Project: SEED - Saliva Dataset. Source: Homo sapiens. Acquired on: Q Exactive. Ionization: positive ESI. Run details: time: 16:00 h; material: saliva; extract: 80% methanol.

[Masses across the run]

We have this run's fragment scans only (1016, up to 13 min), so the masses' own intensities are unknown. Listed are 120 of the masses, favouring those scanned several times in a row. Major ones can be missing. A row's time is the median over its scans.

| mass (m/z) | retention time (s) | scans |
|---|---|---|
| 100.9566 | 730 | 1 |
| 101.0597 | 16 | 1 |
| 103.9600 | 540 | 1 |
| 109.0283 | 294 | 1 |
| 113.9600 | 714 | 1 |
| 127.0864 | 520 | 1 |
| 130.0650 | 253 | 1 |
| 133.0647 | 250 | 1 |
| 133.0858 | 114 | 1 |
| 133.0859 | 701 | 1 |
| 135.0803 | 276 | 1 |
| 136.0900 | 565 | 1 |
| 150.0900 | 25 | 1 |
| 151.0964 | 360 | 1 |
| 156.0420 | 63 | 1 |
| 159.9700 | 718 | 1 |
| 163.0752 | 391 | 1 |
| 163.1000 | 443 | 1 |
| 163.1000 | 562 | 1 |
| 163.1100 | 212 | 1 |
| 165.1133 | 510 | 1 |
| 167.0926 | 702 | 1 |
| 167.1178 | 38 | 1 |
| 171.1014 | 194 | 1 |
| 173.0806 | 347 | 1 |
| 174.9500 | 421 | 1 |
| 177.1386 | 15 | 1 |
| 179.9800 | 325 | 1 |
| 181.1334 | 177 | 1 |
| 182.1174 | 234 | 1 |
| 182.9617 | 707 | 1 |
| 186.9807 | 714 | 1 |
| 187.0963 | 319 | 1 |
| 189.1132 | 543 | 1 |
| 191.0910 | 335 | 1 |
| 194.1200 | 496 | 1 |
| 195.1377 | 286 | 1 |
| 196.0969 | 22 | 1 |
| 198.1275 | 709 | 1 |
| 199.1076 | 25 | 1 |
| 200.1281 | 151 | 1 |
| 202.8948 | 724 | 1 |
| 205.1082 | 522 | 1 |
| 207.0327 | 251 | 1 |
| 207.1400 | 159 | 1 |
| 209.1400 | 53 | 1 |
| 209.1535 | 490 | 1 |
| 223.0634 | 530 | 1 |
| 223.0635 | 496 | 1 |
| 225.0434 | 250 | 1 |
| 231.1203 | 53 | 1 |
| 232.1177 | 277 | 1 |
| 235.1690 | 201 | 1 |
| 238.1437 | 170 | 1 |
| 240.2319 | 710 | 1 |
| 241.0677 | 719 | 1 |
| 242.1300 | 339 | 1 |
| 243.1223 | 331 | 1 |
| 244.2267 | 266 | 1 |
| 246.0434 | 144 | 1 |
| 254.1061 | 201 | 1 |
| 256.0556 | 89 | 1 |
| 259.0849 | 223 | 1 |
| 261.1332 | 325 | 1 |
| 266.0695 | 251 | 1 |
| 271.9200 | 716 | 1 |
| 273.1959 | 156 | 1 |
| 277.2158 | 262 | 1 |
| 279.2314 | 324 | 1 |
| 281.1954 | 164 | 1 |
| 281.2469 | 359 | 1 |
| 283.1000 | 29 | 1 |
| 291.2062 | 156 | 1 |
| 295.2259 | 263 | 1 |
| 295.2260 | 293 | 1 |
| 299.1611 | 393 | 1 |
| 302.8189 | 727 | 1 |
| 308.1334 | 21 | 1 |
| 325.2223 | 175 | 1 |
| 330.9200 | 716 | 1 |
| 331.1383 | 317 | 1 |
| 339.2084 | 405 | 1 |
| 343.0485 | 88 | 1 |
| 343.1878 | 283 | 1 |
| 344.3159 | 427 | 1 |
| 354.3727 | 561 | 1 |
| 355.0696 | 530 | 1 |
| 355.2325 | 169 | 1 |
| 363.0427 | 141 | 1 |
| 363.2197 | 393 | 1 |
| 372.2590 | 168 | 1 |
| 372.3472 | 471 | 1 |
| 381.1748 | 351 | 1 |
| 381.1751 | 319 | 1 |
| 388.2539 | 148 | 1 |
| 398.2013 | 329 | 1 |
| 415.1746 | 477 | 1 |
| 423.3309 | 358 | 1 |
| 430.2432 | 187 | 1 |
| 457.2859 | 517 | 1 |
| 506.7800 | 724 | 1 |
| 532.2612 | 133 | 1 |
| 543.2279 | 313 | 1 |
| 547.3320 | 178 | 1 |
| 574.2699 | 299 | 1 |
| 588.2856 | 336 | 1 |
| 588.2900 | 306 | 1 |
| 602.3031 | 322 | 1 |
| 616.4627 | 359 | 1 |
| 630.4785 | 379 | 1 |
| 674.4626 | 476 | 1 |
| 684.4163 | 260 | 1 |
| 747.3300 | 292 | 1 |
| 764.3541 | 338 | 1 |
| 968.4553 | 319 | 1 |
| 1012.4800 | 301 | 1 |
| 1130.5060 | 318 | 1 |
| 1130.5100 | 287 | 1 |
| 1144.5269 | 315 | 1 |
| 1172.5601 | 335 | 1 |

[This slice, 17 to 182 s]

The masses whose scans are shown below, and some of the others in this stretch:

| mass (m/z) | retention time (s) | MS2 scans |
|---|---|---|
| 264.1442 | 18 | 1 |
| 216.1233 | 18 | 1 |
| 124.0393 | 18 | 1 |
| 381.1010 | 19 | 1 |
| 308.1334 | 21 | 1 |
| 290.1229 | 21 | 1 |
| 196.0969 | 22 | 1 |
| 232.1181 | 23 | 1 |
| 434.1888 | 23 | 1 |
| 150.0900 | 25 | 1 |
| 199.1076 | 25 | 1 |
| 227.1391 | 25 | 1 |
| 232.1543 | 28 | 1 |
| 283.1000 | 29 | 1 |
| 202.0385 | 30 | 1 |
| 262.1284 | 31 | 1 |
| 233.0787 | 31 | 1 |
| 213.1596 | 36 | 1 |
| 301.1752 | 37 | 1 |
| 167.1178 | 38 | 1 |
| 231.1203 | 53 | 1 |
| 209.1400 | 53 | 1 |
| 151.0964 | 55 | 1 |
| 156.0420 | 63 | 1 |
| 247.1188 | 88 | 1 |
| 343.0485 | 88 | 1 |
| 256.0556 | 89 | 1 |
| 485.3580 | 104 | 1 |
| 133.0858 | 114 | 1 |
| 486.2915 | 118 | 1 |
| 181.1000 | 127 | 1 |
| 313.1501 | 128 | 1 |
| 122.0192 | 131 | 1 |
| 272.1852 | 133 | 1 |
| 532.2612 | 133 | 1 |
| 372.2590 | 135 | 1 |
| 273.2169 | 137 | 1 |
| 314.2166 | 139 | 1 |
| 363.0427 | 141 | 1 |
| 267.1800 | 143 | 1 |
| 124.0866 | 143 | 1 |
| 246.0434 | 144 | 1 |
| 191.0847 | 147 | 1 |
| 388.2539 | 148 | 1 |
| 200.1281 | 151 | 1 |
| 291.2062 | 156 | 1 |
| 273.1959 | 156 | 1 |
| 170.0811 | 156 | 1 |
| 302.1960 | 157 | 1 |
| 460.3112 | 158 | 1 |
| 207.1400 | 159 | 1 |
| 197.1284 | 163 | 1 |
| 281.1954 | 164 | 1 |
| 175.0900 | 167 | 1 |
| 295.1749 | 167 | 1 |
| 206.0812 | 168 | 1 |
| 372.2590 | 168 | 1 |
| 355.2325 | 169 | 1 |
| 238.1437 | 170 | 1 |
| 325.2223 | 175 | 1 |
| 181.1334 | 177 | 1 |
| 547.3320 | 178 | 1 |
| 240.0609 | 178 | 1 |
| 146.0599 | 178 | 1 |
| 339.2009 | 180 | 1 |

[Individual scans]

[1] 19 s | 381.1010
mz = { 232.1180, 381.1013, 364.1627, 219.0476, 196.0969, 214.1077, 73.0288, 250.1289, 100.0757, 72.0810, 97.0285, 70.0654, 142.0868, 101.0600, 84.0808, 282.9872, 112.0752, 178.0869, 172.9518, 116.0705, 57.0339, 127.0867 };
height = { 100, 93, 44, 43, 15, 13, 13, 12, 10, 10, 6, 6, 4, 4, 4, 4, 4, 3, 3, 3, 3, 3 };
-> Precursor loses C6H10O5 to 219.0476. Small ions: 100.0757 C5H10NO+, 97.0285 C5H5O2+, 73.0288 C3H5O2+, 72.0810 C4H10N+, 70.0654 C4H8N+.

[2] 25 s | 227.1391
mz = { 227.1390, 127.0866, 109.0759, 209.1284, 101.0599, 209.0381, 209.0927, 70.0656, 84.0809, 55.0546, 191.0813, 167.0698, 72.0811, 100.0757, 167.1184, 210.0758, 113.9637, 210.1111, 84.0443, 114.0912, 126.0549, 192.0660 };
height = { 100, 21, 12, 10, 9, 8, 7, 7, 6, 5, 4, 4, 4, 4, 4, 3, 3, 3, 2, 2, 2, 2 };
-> Composition C11H19N2O3+; not identified further. Confidence 0.95.
Peak assignments:
- 55.0546 C4H7+
- 70.0656 C4H8N+
- 72.0811 C4H10N+
- 84.0443 C4H6NO+
- 84.0809 C5H10N+
- 100.0757 C5H10NO+
- 101.0599 C5H9O2+
- 109.0759 C6H9N2+
- 114.0912 C6H12NO+
- 126.0549 C6H8NO2+
- 127.0866 C6H11N2O+
- 167.0698 C9H11O3+ loss of C2H8N2
- 167.1184 C9H15N2O+ loss of C2H4O2
- 209.1284 C11H17N2O2+ loss of H2O
- 227.1390 C11H19N2O3+ (precursor)

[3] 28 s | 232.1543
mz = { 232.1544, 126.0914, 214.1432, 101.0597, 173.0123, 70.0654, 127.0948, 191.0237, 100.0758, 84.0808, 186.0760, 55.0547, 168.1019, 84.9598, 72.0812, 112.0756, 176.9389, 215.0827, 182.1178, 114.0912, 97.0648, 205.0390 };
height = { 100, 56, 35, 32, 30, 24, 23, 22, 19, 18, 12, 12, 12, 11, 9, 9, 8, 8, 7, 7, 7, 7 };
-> Composition C11H22NO4+; not identified further. Confidence 0.93.
Peak assignments:
- 55.0547 C4H7+
- 70.0654 C4H8N+
- 72.0812 C4H10N+
- 84.0808 C5H10N+
- 97.0648 C6H9O+
- 100.0758 C5H10NO+
- 101.0597 C5H9O2+
- 112.0756 C6H10NO+
- 114.0912 C6H12NO+
- 126.0914 C7H12NO+
- 168.1019 C9H14NO2+
- 182.1178 C10H16NO2+
- 214.1432 C11H20NO3+ loss of H2O
- 232.1544 C11H22NO4+ (precursor)

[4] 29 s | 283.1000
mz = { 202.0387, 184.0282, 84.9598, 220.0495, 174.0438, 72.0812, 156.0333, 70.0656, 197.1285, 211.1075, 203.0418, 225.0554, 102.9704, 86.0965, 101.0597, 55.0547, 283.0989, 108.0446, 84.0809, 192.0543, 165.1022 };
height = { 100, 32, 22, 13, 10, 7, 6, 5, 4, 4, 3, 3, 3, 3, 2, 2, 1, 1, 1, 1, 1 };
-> Small ions: 72.0812 C4H10N+, 70.0656 C4H8N+.

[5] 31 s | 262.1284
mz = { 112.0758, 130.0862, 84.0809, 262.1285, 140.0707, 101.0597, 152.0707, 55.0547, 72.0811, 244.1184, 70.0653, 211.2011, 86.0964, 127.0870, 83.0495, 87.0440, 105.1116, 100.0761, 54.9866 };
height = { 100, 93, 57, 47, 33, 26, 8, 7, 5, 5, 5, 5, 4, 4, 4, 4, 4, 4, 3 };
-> C11H20NO6+; most likely C11H19NO6 as [M+H]+. No structure assigned. Confidence 0.96.
Peak assignments:
- 55.0547 C4H7+
- 70.0653 C4H8N+
- 72.0811 C4H10N+
- 83.0495 C5H7O+
- 84.0809 C5H10N+
- 86.0964 C5H12N+
- 101.0597 C5H9O2+
- 112.0758 C6H10NO+
- 130.0862 C6H12NO2+
- 140.0707 C7H10NO2+
- 152.0707 C8H10NO2+
- 244.1184 C11H18NO5+ loss of H2O
- 262.1285 C11H20NO6+ (precursor)

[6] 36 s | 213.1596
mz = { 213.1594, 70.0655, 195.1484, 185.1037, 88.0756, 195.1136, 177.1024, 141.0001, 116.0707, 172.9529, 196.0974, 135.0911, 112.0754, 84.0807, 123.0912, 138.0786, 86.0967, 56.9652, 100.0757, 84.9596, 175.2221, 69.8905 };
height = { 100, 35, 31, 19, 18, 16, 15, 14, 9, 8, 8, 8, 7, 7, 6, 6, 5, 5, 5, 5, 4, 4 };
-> Composition C11H21N2O2+; not identified further. Confidence 0.94.
Peak assignments:
- 70.0655 C4H8N+
- 84.0807 C5H10N+
- 86.0967 C5H12N+
- 88.0756 C4H10NO+
- 100.0757 C5H10NO+
- 112.0754 C6H10NO+
- 116.0707 C5H10NO2+ loss of C6H11N
- 123.0912 C7H11N2+ loss of C4H10O2
- 135.0911 C8H11N2+
- 138.0786 C7H10N2O+•
- 195.1484 C11H19N2O+ loss of H2O
- 213.1594 C11H21N2O2+ (precursor)

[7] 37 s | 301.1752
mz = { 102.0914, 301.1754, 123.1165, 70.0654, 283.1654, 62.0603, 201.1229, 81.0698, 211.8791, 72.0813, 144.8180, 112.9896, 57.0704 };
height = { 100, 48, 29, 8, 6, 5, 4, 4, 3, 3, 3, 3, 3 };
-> Tentative composition C14H25N2O5+. Confidence 0.58.
Ranked candidates for C14H24N2O5 [M+H]+:
- 0.13 2,4-bis(2,2-dimethylpropanoylamino)-4-oxobutanoic acid, CC(C)(C)C(=O)NC(=O)CC(NC(=O)C(C)(C)C)C(=O)O
- 0.87 none of these
Peak assignments:
- 62.0603 C2H8NO+
- 70.0654 C4H8N+
- 102.0914 C5H12NO+
- 123.1165 C9H15+
- 201.1229 C9H17N2O3+
- 283.1654 C14H23N2O4+ loss of H2O
- 301.1754 C14H25N2O5+ (precursor)

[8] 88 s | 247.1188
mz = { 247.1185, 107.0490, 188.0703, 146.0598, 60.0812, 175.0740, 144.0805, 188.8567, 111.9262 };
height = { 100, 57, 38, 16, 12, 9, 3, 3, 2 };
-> Tentative composition C12H15N4O2+. Confidence 0.83.
Peak assignments:
- 60.0812 C3H10N+
- 107.0490 C7H7O+
- 144.0805 C10H10N+
- 146.0598 C9H8NO+
- 175.0740 C9H9N3O+•
- 188.0703 C11H10NO2+ loss of CH5N3
- 247.1185 C12H15N4O2+ (precursor)

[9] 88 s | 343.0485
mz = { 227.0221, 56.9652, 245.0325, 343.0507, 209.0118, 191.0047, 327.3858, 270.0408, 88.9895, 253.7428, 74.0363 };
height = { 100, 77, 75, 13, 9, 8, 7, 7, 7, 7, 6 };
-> Reads as calcium adduct ion (CaC16H15O6+). Confidence 0.61.

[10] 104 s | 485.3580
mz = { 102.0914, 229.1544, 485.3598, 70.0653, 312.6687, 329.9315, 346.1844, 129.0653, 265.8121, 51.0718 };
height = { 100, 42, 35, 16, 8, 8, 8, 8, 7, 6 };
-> C26H49N2O6+; most likely C26H48N2O6 as [M+H]+. No structure assigned. Confidence 0.95.
Ranked candidates for C26H48N2O6 [M+H]+:
- 0.45 CC1(C)CC(OC(=O)CCC(=O)OC2CC(C)(C)N(CCO)C(C)(C)C2)CC(C)(C)N1CCO
- 0.16 CC(O)N1C(C)(C)CC(OC(=O)CCC(=O)OC2CC(C)(C)N(C(C)O)C(C)(C)C2)CC1(C)C
- 0.13 CCON1C(C)(C)CC(OC(=O)CCC(=O)OC2CC(C)(C)N(OCC)C(C)(C)C2)CC1(C)C
- 0.04 CC1(C)CC(C(CC(=O)O)(C(=O)O)C2CC(C)(C)N(CCO)C(C)(C)C2)CC(C)(C)N1CCO
- 0.22 none of these
Peak assignments:
- 70.0653 C4H8N+
- 102.0914 C5H12NO+
- 129.0653 C5H9N2O2+
- 229.1544 C11H21N2O3+
- 485.3598 C26H49N2O6+ (precursor)

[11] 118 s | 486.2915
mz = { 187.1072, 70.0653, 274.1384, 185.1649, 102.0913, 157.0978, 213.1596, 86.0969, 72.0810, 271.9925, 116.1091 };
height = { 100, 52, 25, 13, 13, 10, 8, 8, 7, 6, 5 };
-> C22H40N5O7+; most likely C22H39N5O7 as [M+H]+. No structure assigned. Confidence 0.97.
Ranked candidates for C22H39N5O7 [M+H]+:
- 0.11 CC(C)CC(NC(=O)C(N)C(C)C)C(=O)NC(CO)C(=O)N1CCCC1C(=O)NC(C)C(=O)O
- 0.03 CCC(C)C(NC(=O)C(N)C(C)C)C(=O)NC(CO)C(=O)N1CCCC1C(=O)NC(C)C(=O)O (in silico)
- 0.86 none of these
Peak assignments:
- 70.0653 C4H8N+
- 72.0810 C4H10N+
- 86.0969 C5H12N+
- 102.0913 C5H12NO+
- 157.0978 C7H13N2O2+
- 185.1649 C10H21N2O+
- 187.1072 C8H15N2O3+
- 213.1596 C11H21N2O2+

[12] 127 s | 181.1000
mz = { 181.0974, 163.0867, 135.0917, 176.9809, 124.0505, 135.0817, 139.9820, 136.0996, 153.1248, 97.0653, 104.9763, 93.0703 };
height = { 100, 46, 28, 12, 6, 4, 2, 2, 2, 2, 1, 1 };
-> Unknown.

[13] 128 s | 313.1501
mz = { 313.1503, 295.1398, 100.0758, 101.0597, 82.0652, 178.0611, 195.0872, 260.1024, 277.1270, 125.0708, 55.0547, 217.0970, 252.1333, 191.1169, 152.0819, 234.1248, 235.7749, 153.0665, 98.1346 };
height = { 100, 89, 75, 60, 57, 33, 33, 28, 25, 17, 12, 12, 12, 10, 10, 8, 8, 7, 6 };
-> C13H21N4O5+; most likely C13H20N4O5 as [M+H]+. No structure assigned. Confidence 0.74.
Peak assignments:
- 55.0547 C4H7+
- 82.0652 C5H8N+
- 100.0758 C5H10NO+
- 101.0597 C5H9O2+
- 125.0708 C6H9N2O+
- 152.0819 C7H10N3O+
- 153.0665 C7H9N2O2+
- 178.0611 C8H8N3O2+
- 195.0872 C8H11N4O2+
- 217.0970 C12H13N2O2+
- 234.1248 C12H16N3O2+ loss of CH5NO3
- 252.1333 C12H18N3O3+ loss of CH3NO2
- 260.1024 C13H14N3O3+ loss of 2 H2O + NH3
- 295.1398 C13H19N4O4+ loss of H2O
- 313.1503 C13H21N4O5+ (precursor)

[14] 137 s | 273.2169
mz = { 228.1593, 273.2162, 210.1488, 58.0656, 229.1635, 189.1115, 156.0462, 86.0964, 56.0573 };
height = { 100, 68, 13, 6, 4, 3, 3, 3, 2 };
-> C14H29N2O3+; most likely C14H28N2O3 as [M+H]+. No structure assigned. Confidence 0.91.
Ranked candidates for C14H28N2O3 [M+H]+:
- 0.46 9-[3-(dimethylamino)propylamino]-9-oxononanoic acid, CN(C)CCCNC(=O)CCCCCCCC(=O)O
- 0.54 none of these
Peak assignments:
- 58.0656 C3H8N+
- 210.1488 C12H20NO2+
- 228.1593 C12H22NO3+ loss of C2H7N
- 273.2162 C14H29N2O3+ (precursor)

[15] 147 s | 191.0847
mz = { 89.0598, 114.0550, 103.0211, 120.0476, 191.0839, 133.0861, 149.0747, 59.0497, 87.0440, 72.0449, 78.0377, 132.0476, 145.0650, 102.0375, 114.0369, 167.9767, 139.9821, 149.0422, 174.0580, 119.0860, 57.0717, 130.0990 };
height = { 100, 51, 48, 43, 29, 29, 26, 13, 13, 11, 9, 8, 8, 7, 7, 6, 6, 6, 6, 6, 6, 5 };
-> C7H15N2O2S+; most likely C7H14N2O2S as [M+H]+. No structure assigned. Confidence 0.94. Class: Carboxylic acids and derivatives.
Peak assignments:
- 59.0497 C3H7O+
- 72.0449 C3H6NO+
- 78.0377 C2H8NS+
- 87.0440 C4H7O2+
- 102.0375 C4H8NS+ loss of C3H7NO2
- 103.0211 C4H7OS+ loss of C3H8N2O
- 114.0369 C5H8NS+ loss of C2H7NO2
- 114.0550 C5H8NO2+ loss of C2H7NS
- 120.0476 C4H10NOS+ loss of C3H5NO
- 132.0476 C5H10NOS+ loss of C2H5NO
- 149.0747 C5H13N2OS+ loss of C2H2O
- 174.0580 C7H12NO2S+ loss of NH3
- 191.0839 C7H15N2O2S+ (precursor)

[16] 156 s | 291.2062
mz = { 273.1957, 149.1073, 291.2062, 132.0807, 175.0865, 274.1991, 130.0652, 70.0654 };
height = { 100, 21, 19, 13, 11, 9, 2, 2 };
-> C17H27N2O2+; most likely C17H26N2O2 as [M+H]+. No structure assigned. Confidence 1.00.
Peak assignments:
- 132.0807 C9H10N+
- 149.1073 C9H13N2+
- 175.0865 C10H11N2O+
- 273.1957 C17H25N2O+ loss of H2O
- 291.2062 C17H27N2O2+ (precursor)

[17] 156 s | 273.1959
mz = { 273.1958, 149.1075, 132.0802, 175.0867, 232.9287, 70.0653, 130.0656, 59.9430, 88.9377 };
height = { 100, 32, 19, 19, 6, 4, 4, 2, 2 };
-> Comes out with scan 16, and together they fit one molecule, C17H26N2O2, as [M+H]+ there and [M+H-H2O]+ here. The ion is then C17H25N2O+.
Peak assignments:
- 70.0653 C4H8N+
- 130.0656 C9H8N+
- 132.0802 C9H10N+
- 149.1075 C9H13N2+
- 175.0867 C10H11N2O+ loss of C7H14
- 273.1958 C17H25N2O+ (precursor)

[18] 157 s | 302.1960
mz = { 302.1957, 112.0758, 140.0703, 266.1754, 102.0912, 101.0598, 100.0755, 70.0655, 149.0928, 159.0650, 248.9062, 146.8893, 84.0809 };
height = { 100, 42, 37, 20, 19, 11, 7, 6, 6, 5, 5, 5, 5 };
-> Composition C15H28NO5+; not identified further. Confidence 0.99.
Peak assignments:
- 70.0655 C4H8N+
- 84.0809 C5H10N+
- 100.0755 C5H10NO+
- 101.0598 C5H9O2+
- 102.0912 C5H12NO+
- 112.0758 C6H10NO+
- 140.0703 C7H10NO2+
- 159.0650 C7H11O4+
- 266.1754 C15H24NO3+ loss of 2 H2O
- 302.1957 C15H28NO5+ (precursor)

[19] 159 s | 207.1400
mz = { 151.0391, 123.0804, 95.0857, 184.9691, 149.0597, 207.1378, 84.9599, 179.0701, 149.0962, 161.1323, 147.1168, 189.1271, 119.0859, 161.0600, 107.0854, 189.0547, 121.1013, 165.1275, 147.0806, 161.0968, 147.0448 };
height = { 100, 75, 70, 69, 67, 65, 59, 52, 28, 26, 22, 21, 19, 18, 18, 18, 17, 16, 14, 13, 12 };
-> Composition C13H19O2+; not identified further. Confidence 0.90.
Peak assignments:
- 95.0857 C7H11+
- 107.0854 C8H11+
- 119.0859 C9H11+ loss of C4H8O2
- 121.1013 C9H13+ loss of C4H6O2
- 123.0804 C8H11O+ loss of C5H8O
- 147.0806 C10H11O+ loss of C3H8O
- 147.1168 C11H15+ loss of C2H4O2
- 149.0597 C9H9O2+ loss of C4H10
- 149.0962 C10H13O+ loss of C3H6O
- 161.0968 C11H13O+ loss of C2H6O
- 161.1323 C12H17+ loss of CH2O2
- 165.1275 C11H17O+ loss of C2H2O
- 189.1271 C13H17O+ loss of H2O
- 207.1378 C13H19O2+ (precursor)

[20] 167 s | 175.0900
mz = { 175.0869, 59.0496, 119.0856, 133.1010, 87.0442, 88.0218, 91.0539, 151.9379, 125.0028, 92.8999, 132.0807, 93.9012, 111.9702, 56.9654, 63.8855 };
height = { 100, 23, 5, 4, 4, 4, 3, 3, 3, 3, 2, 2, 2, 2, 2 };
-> Small ions: 59.0496 C3H7O+.

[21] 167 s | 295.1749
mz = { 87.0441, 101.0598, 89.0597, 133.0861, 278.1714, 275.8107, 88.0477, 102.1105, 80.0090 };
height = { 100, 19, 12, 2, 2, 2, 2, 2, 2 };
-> C13H27O7+; most likely C13H26O7 as [M+H]+. No structure assigned. Confidence 0.94.
Peak assignments:
- 87.0441 C4H7O2+
- 89.0597 C4H9O2+
- 101.0598 C5H9O2+

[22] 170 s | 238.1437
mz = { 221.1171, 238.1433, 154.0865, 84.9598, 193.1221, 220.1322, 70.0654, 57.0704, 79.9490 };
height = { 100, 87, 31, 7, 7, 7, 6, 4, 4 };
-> Composition C13H20NO3+; not identified further. Confidence 1.00.
Peak assignments:
- 57.0704 C4H9+
- 70.0654 C4H8N+
- 154.0865 C8H12NO2+ loss of C5H8O
- 193.1221 C12H17O2+ loss of CH3NO
- 221.1171 C13H17O3+ loss of NH3
- 238.1433 C13H20NO3+ (precursor)

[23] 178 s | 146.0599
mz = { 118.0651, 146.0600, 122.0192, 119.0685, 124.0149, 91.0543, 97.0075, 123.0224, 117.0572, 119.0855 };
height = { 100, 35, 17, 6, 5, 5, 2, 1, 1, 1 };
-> Composition C9H8NO+; not identified further. Confidence 1.00.
Peak assignments:
- 91.0543 C7H7+ loss of C2HNO
- 118.0651 C8H8N+ loss of CO
- 146.0600 C9H8NO+ (precursor)

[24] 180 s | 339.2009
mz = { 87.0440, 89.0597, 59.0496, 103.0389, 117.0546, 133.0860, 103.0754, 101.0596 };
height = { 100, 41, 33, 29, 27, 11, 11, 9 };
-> C15H31O8+; most likely C15H30O8 as [M+H]+. No structure assigned. Confidence 0.92.
Ranked candidates for C15H30O8 [M+H]+:
- 0.10 COCCOCCOCCOCCOCCOCCC(=O)OC
- 0.04 CCOC(=O)COCCOCCOCCOCCOCCOC
- 0.86 none of these
Peak assignments:
- 59.0496 C3H7O+
- 87.0440 C4H7O2+
- 89.0597 C4H9O2+
- 101.0596 C5H9O2+
- 103.0389 C4H7O3+
- 103.0754 C5H11O2+
- 117.0546 C5H9O3+
- 133.0860 C6H13O3+

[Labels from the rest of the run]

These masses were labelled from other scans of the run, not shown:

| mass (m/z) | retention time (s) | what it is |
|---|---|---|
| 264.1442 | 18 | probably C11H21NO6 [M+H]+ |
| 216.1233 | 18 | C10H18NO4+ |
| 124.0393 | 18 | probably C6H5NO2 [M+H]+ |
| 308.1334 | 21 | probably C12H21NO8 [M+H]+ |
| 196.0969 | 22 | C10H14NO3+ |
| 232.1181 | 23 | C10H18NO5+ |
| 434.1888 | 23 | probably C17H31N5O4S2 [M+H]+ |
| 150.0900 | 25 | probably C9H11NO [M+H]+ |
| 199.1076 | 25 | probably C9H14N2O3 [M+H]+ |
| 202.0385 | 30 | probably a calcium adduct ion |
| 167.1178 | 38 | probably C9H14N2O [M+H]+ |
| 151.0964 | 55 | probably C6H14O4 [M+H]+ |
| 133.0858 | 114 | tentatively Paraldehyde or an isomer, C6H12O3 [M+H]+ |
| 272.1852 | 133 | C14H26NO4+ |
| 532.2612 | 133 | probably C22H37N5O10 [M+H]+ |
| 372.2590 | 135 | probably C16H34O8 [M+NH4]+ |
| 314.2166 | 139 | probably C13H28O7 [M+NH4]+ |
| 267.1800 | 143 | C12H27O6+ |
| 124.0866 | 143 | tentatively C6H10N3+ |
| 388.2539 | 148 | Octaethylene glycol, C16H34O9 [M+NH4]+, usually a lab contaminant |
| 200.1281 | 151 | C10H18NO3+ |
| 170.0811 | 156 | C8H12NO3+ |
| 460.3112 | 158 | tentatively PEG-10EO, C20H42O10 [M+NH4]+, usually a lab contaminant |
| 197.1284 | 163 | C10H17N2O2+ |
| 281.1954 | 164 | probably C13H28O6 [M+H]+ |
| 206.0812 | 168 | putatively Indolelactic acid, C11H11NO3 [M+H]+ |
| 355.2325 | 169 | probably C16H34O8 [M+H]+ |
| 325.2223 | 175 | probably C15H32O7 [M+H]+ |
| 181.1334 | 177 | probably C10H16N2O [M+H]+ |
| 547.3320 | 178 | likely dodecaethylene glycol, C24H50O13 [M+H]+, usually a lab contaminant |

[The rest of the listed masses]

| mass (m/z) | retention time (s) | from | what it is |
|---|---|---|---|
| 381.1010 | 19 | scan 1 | not assigned |
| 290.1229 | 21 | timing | probably [M+H-H2O]+ of the molecule that gives 308.1334 (C12H21NO8) |
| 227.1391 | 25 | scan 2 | C11H19N2O3+ |
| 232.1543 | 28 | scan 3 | C11H22NO4+ |
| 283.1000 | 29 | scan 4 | not assigned |
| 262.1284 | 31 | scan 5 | probably C11H19NO6 [M+H]+ |
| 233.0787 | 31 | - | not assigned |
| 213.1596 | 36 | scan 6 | C11H21N2O2+ |
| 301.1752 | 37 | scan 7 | tentatively C14H25N2O5+ |
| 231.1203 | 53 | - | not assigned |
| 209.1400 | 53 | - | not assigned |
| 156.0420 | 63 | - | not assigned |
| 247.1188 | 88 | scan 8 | tentatively C12H15N4O2+ |
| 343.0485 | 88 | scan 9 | probably a calcium adduct ion |
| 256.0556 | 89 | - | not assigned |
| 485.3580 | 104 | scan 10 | probably C26H48N2O6 [M+H]+ |
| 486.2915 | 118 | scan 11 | probably C22H39N5O7 [M+H]+ |
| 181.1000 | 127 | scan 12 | not assigned |
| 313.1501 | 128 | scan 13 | probably C13H20N4O5 [M+H]+ |
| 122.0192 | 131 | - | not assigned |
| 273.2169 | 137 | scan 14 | probably C14H28N2O3 [M+H]+ |
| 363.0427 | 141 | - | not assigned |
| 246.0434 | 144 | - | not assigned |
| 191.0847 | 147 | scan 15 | probably C7H14N2O2S [M+H]+ |
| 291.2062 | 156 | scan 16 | probably C17H26N2O2 [M+H]+ |
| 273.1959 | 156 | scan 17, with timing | probably [M+H-H2O]+ of the molecule that gives 291.2062 (C17H26N2O2) |
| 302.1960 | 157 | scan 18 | C15H28NO5+ |
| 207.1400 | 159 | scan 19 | C13H19O2+ |
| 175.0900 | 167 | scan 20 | not assigned |
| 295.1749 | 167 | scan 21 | probably C13H26O7 [M+H]+ |
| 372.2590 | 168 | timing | probably [M+NH4]+ of the molecule that gives 355.2325 (C16H34O8) |
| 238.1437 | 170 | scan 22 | C13H20NO3+ |
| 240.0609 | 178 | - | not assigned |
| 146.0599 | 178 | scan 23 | C9H8NO+ |
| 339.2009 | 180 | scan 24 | probably C15H30O8 [M+H]+ |

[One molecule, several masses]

- At 21 s, 2 masses probably come from one molecule, C12H21NO8: 308.1334 [M+H]+ and 290.1229 [M+H-H2O]+.
- At 156 s, 2 masses probably come from one molecule, C17H26N2O2: 291.2062 [M+H]+ and 273.1959 [M+H-H2O]+.
- At 169 s, 2 masses probably come from one molecule, C16H34O8: 355.2325 [M+H]+ and 372.2590 [M+NH4]+.